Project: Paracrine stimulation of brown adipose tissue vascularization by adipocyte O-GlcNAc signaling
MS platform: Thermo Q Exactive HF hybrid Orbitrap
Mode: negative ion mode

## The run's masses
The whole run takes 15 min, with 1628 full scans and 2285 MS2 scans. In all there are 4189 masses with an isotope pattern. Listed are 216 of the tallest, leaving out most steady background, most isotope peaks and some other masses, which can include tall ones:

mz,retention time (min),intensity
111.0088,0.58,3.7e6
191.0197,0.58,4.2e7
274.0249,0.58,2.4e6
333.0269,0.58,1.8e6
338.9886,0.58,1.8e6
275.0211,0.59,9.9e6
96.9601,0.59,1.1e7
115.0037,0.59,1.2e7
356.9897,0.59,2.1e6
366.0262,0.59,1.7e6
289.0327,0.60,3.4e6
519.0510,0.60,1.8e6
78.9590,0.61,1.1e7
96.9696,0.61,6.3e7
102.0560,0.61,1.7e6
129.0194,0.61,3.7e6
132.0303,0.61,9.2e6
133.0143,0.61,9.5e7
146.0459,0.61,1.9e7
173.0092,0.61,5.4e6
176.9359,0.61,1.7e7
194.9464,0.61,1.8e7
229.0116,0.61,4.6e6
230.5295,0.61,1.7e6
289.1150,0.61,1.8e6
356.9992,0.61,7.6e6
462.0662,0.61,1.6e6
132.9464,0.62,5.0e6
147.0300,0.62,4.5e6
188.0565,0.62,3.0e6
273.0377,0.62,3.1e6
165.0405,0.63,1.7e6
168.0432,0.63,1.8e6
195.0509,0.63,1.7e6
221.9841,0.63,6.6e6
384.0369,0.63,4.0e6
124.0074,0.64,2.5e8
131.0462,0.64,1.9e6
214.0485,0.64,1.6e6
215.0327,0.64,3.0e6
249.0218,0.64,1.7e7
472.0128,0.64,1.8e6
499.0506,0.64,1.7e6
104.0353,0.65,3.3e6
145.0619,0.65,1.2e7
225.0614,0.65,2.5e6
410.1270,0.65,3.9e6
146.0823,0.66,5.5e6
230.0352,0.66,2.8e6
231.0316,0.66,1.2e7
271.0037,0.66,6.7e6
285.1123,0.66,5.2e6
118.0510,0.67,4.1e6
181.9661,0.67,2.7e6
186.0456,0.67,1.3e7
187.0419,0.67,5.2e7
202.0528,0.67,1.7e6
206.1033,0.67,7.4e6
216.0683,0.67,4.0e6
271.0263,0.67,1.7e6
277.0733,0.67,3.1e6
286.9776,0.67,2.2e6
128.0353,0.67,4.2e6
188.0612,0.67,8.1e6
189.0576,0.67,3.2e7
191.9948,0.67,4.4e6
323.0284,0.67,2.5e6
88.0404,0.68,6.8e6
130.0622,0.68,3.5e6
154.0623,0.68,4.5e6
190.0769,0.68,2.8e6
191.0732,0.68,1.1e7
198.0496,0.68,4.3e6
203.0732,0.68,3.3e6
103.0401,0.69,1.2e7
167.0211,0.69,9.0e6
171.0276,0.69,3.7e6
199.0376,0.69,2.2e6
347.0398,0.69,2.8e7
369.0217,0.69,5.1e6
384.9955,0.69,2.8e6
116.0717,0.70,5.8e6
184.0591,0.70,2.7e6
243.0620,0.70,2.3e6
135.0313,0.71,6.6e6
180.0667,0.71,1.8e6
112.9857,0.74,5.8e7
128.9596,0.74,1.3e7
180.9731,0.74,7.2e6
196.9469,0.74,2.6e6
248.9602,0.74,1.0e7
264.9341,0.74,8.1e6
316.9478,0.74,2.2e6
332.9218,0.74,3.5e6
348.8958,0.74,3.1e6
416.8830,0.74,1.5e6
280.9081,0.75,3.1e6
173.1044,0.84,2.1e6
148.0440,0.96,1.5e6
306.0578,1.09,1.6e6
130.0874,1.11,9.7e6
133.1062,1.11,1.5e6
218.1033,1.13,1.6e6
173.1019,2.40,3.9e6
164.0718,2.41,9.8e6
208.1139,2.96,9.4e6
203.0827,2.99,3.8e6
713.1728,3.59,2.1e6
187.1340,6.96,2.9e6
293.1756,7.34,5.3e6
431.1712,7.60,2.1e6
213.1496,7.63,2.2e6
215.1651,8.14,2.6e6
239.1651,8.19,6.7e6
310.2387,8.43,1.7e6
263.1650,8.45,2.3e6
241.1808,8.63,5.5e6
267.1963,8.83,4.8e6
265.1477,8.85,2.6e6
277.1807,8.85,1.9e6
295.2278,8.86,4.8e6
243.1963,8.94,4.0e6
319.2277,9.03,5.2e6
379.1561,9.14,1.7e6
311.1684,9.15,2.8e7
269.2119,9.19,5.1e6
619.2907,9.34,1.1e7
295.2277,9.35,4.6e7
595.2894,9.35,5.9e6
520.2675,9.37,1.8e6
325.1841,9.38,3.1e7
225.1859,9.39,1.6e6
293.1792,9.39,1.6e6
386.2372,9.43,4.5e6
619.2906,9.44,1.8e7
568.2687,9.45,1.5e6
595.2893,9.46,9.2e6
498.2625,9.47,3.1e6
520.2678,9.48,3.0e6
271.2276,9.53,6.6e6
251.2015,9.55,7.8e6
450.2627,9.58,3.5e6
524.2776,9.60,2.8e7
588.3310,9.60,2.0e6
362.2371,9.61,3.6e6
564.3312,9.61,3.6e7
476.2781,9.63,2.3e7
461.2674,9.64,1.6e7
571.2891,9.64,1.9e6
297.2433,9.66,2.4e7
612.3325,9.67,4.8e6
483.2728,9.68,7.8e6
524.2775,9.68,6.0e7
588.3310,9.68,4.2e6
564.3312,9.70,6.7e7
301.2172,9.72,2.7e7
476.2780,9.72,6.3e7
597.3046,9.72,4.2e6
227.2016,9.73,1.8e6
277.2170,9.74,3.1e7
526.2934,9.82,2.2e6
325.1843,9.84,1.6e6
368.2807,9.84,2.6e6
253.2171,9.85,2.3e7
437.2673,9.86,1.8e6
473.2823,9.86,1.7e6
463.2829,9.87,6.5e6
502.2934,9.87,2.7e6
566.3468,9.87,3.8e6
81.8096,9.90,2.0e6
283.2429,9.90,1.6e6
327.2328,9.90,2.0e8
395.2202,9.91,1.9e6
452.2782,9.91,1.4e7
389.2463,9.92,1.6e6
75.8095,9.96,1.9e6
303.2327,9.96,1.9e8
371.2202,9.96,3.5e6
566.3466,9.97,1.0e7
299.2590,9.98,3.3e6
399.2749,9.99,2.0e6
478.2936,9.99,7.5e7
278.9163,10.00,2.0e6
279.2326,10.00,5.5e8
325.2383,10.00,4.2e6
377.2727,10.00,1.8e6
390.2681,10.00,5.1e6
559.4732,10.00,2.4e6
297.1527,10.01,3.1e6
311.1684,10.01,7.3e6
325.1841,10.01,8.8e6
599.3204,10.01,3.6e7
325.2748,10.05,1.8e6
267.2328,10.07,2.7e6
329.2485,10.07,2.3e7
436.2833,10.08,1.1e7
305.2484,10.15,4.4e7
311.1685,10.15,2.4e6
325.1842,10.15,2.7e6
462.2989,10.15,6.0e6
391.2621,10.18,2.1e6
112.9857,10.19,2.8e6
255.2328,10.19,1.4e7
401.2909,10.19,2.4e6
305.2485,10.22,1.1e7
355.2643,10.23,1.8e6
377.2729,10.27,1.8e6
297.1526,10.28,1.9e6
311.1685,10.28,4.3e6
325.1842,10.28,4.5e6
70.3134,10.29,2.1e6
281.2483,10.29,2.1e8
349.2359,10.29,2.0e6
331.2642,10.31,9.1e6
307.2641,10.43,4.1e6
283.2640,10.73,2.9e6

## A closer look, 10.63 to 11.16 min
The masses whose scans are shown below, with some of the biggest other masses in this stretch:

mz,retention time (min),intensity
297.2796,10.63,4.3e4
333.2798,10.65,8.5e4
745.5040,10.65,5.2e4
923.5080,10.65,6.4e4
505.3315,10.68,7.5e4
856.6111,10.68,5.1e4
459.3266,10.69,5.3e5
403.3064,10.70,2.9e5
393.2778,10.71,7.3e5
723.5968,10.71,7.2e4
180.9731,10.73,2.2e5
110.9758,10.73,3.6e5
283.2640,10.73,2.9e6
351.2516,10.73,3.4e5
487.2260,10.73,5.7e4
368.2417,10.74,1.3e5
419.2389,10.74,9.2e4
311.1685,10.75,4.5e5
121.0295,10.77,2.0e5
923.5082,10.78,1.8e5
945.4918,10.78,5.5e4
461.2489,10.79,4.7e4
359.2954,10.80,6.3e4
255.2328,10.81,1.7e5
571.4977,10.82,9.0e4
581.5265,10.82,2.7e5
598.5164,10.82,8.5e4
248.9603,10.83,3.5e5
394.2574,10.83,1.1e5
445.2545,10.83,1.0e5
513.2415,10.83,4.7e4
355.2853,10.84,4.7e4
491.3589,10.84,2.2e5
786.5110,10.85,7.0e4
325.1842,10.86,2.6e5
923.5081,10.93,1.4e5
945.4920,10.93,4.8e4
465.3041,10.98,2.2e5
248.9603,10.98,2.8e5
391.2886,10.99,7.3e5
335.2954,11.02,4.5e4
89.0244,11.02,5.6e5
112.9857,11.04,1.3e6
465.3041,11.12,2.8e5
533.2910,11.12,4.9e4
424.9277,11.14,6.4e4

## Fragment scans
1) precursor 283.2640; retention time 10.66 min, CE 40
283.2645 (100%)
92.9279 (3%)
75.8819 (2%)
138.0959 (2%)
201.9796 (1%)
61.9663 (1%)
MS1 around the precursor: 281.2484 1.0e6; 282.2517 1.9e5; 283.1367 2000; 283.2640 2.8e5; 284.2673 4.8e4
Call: Ion formula probably C18H35O2-.

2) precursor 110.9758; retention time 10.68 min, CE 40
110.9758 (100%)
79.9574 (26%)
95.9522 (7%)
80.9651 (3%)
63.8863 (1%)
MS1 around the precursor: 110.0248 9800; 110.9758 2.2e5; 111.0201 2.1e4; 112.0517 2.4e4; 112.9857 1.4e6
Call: Tentatively Methyl bisulfate, COS(=O)(=O)O (CH4O4S, [M-H]-).
Ranked candidates for CH4O4S [M-H]-: Methyl bisulfate, COS(=O)(=O)O: 65% | something else: 35%
Peak assignments: m/z 80.9651 HO3S- (loss of CH2O) | m/z 110.9758 CH3O4S- (precursor)

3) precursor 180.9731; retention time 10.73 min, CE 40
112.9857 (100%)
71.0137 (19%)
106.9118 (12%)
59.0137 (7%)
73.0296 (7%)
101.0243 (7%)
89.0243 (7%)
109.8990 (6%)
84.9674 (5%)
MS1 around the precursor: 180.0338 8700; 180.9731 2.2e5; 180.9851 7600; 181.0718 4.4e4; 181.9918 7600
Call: Tentatively Trifluoroacetic acid, O=C(O)C(F)(F)F (C2HF3O2, [M-H+HCOONa]-). Another ion of the same compound would help confirm this.
Peak assignments: m/z 112.9857 C2F3O2- (loss of CHNaO2)

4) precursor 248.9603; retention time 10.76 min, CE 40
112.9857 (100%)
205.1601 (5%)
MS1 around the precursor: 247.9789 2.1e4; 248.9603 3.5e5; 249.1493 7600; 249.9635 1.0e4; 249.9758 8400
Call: Reads as inorganic or metal-containing ion.

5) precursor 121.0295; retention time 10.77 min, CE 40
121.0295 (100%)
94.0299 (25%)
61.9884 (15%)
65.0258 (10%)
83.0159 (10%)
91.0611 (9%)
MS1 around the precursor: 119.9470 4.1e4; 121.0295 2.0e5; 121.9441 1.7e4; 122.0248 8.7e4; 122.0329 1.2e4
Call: Composition C7H5O2-; not identified further.

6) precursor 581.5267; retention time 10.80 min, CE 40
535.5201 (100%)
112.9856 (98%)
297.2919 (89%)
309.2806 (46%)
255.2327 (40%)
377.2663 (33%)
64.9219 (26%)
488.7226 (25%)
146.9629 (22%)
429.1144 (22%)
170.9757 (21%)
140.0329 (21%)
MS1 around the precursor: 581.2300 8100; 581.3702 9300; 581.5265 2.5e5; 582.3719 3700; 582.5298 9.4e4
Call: Composition C35H69N2O4-; not identified further.
Peak assignments: m/z 255.2327 C16H31O2- | m/z 297.2919 C18H37N2O- | m/z 309.2806 C20H37O2- | m/z 535.5201 C34H67N2O2- (loss of CH2O2)

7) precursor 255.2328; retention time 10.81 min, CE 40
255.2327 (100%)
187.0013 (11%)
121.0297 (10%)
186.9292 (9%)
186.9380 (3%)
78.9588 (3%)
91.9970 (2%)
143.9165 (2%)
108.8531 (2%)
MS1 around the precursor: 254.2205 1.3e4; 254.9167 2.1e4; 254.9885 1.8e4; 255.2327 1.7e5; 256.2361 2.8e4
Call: Ion formula probably C16H31O2-. Possibly formed in the source.

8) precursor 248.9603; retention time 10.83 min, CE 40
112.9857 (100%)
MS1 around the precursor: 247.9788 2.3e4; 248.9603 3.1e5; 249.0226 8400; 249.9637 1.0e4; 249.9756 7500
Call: Reads as inorganic or metal-containing ion.

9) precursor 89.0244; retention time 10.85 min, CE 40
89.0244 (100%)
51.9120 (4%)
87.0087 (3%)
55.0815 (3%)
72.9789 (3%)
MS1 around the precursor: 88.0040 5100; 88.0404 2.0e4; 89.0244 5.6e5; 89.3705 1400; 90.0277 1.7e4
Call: Ion C3H5O3-, likely [M-H]- of C3H6O3; structure open.

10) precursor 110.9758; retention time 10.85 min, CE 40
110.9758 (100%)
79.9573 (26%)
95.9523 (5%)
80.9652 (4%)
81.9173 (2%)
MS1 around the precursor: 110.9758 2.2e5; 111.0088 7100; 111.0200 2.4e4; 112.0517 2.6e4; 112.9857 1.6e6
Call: Tentatively Methyl bisulfate, COS(=O)(=O)O (CH4O4S, [M-H]-).
Ranked candidates for CH4O4S [M-H]-: Methyl bisulfate, COS(=O)(=O)O: 65% | something else: 35%
Peak assignments: m/z 80.9652 HO3S- (loss of CH2O) | m/z 110.9758 CH3O4S- (precursor)

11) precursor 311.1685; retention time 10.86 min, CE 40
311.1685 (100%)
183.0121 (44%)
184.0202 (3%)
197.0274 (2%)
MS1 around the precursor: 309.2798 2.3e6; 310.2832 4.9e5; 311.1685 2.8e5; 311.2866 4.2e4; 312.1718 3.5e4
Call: Ion formula probably C17H27O3S-. This spectrum alone may not be enough to confirm it.
Ranked candidates for C17H28O3S [M-H]-: 4-undecan-3-ylbenzenesulfonic acid, CCCCCCCCC(CC)c1ccc(S(=O)(=O)O)cc1: 9% | 4-undecan-6-ylbenzenesulfonic acid, CCCCCC(CCCCC)c1ccc(S(=O)(=O)O)cc1: 8% | C11-LAS, CCCCCCC(CCCC)c1ccc(S(=O)(=O)O)cc1: 5% | 4-undecan-2-ylbenzenesulfonic acid, CCCCCCCCCC(C)c1ccc(S(=O)(=O)O)cc1: 5% | something else: 73%
Peak assignments: m/z 183.0121 C8H7O3S- | m/z 197.0274 C9H9O3S- | m/z 311.1685 C17H27O3S- (precursor)

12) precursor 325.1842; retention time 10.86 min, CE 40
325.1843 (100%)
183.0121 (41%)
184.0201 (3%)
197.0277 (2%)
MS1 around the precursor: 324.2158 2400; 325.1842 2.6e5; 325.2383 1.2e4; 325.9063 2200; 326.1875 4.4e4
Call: Tentatively 4-dodecan-6-ylbenzenesulfonic acid, CCCCCCC(CCCCC)c1ccc(S(=O)(=O)O)cc1 or a related isomer (C18H30O3S, [M-H]-). Class: Benzene and substituted derivatives.
Peak assignments: m/z 183.0121 C8H7O3S- | m/z 197.0277 C9H9O3S- | m/z 325.1843 C18H29O3S- (precursor)

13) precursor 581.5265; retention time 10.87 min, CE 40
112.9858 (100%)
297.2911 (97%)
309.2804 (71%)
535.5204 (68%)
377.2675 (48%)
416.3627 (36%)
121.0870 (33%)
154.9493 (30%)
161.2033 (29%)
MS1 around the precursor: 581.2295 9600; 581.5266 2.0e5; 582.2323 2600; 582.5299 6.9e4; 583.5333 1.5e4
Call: Composition C35H69N2O4-; not identified further. Class: Fatty Acyls.
Peak assignments: m/z 121.0870 C5H13O3- | m/z 297.2911 C18H37N2O- | m/z 309.2804 C20H37O2- | m/z 535.5204 C34H67N2O2- (loss of CH2O2)

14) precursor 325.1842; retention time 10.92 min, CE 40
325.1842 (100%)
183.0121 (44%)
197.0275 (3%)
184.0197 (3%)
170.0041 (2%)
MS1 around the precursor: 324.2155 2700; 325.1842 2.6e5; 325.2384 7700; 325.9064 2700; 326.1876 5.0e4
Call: Tentatively 4-dodecan-6-ylbenzenesulfonic acid, CCCCCCC(CCCCC)c1ccc(S(=O)(=O)O)cc1 or a related isomer (C18H30O3S, [M-H]-).
Peak assignments: m/z 183.0121 C8H7O3S- | m/z 197.0275 C9H9O3S- | m/z 325.1842 C18H29O3S- (precursor)

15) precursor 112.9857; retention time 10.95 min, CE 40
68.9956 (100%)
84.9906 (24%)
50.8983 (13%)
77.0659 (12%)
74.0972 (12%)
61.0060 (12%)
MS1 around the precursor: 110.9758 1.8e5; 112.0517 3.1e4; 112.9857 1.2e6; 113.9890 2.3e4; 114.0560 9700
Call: Tentatively Trifluoroacetic acid, O=C(O)C(F)(F)F (C2HF3O2, [M-H]-).
Ranked candidates for C2HF3O2 [M-H]-: Trifluoroacetic acid, O=C(O)C(F)(F)F: 52% | something else: 48%
Peak assignments: m/z 68.9956 CF3- (loss of CO2) | m/z 84.9906 CF3O- (loss of CO)

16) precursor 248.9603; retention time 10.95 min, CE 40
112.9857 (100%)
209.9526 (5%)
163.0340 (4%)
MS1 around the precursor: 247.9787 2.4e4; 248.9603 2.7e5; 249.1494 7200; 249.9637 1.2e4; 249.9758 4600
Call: Reads as inorganic or metal-containing ion.

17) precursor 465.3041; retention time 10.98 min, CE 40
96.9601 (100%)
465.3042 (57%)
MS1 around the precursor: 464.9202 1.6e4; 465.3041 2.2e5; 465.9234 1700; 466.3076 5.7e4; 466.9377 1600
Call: [M-H]- of C27H46O4S; probably cholesterol sulfate, CC(C)CCCC(C)C1CCC2C3CC=C4CC(OS(=O)(=O)O)CCC4(C)C3CCC12C or a near isomer. Class: Steroids and steroid derivatives.
Ranked candidates for C27H46O4S [M-H]-: cholesterol sulfate, CC(C)CCCC(C)C1CCC2C3CC=C4CC(OS(=O)(=O)O)CCC4(C)C3CCC12C: 47% | 5a-cholest-7-en-3b-ol sulfate, CC(C)CCCC(C)C1CCC2C3=CCC4CC(OS(=O)(=O)O)CCC4(C)C3CCC21C: 5% | CC(CCC(C)(C)C)C1CCC2C3CC=C4CC(OS(=O)(=O)O)CCC4(C)C3CCC12C: 3% | something else: 45%
Peak assignments: m/z 96.9601 HO4S- | m/z 465.3042 C27H45O4S- (precursor)

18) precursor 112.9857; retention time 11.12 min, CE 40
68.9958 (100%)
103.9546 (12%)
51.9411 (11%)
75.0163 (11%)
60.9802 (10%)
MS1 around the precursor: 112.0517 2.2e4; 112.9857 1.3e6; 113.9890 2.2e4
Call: Tentatively Trifluoroacetic acid, O=C(O)C(F)(F)F (C2HF3O2, [M-H]-).
Ranked candidates for C2HF3O2 [M-H]-: Trifluoroacetic acid, O=C(O)C(F)(F)F: 60% | 2,2-difluoro-2-hydroxyacetyl fluoride, O=C(F)C(O)(F)F: 11% | difluoromethyl carbonofluoridate, O=C(F)OC(F)F: 5% | something else: 24%
Peak assignments: m/z 68.9958 CF3- (loss of CO2)

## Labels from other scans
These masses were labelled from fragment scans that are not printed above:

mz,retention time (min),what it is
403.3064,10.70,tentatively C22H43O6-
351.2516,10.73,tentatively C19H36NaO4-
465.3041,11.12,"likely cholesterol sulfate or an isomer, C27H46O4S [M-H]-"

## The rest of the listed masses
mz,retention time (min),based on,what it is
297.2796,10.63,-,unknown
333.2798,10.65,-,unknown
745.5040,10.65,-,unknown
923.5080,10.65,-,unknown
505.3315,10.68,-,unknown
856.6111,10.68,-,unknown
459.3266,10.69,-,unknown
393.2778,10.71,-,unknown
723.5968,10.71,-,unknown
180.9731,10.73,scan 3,"tentatively Trifluoroacetic acid, C2HF3O2 [M-H+HCOONa]-, usually a lab contaminant"
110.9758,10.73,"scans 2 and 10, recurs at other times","tentatively Methyl bisulfate, CH4O4S [M-H]- (perhaps background, or a peak's tail)"
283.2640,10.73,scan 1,tentatively C18H35O2-
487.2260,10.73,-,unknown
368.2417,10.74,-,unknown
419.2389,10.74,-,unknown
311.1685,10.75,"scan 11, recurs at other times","tentatively C17H27O3S- (perhaps background, or a peak's tail)"
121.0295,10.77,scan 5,probably C7H5O2-
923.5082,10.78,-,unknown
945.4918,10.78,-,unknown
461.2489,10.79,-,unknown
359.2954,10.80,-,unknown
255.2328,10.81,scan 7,tentatively C16H31O2-
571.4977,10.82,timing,probably [M+Cl]- of the molecule that gives 581.5265 (C34H68N2O2)
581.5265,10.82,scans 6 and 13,"C35H69N2O4-, which with 571.4977 and 598.5164 fits [M+HCOO]- of C34H68N2O2"
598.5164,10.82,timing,probably [M+NO3]- of the molecule that gives 581.5265 (C34H68N2O2)
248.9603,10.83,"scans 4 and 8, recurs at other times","probably an inorganic or metal-containing ion (perhaps background, or a peak's tail)"
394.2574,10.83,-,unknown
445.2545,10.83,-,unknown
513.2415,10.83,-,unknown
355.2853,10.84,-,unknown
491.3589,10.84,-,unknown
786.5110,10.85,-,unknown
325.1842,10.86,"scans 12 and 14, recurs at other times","tentatively 4-dodecan-6-ylbenzenesulfonic acid or an isomer, C18H30O3S [M-H]-, usually a lab contaminant (perhaps background, or a peak's tail)"
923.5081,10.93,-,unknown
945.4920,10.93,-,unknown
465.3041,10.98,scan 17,"likely cholesterol sulfate or an isomer, C27H46O4S [M-H]-"
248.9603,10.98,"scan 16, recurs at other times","probably an inorganic or metal-containing ion (perhaps background, or a peak's tail)"
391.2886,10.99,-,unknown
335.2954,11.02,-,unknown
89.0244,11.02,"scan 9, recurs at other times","probably C3H6O3 [M-H]- (perhaps background, or a peak's tail)"
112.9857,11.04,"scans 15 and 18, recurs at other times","tentatively Trifluoroacetic acid, C2HF3O2 [M-H]-, usually a lab contaminant (perhaps background, or a peak's tail)"
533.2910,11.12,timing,probably [M-H+HCOONa]- of the molecule that gives 465.3041 (likely cholesterol sulfate or an isomer)
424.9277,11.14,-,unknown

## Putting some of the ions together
- At 10.82 min, 3 masses probably come from one molecule, C34H68N2O2: 581.5265 [M+HCOO]-, 571.4977 [M+Cl]- and 598.5164 [M+NO3]-.
- At 11.12 min, 2 masses probably come from one molecule, likely cholesterol sulfate or an isomer (C27H46O4S): 465.3041 [M-H]- and 533.2910 [M-H+HCOONa]-.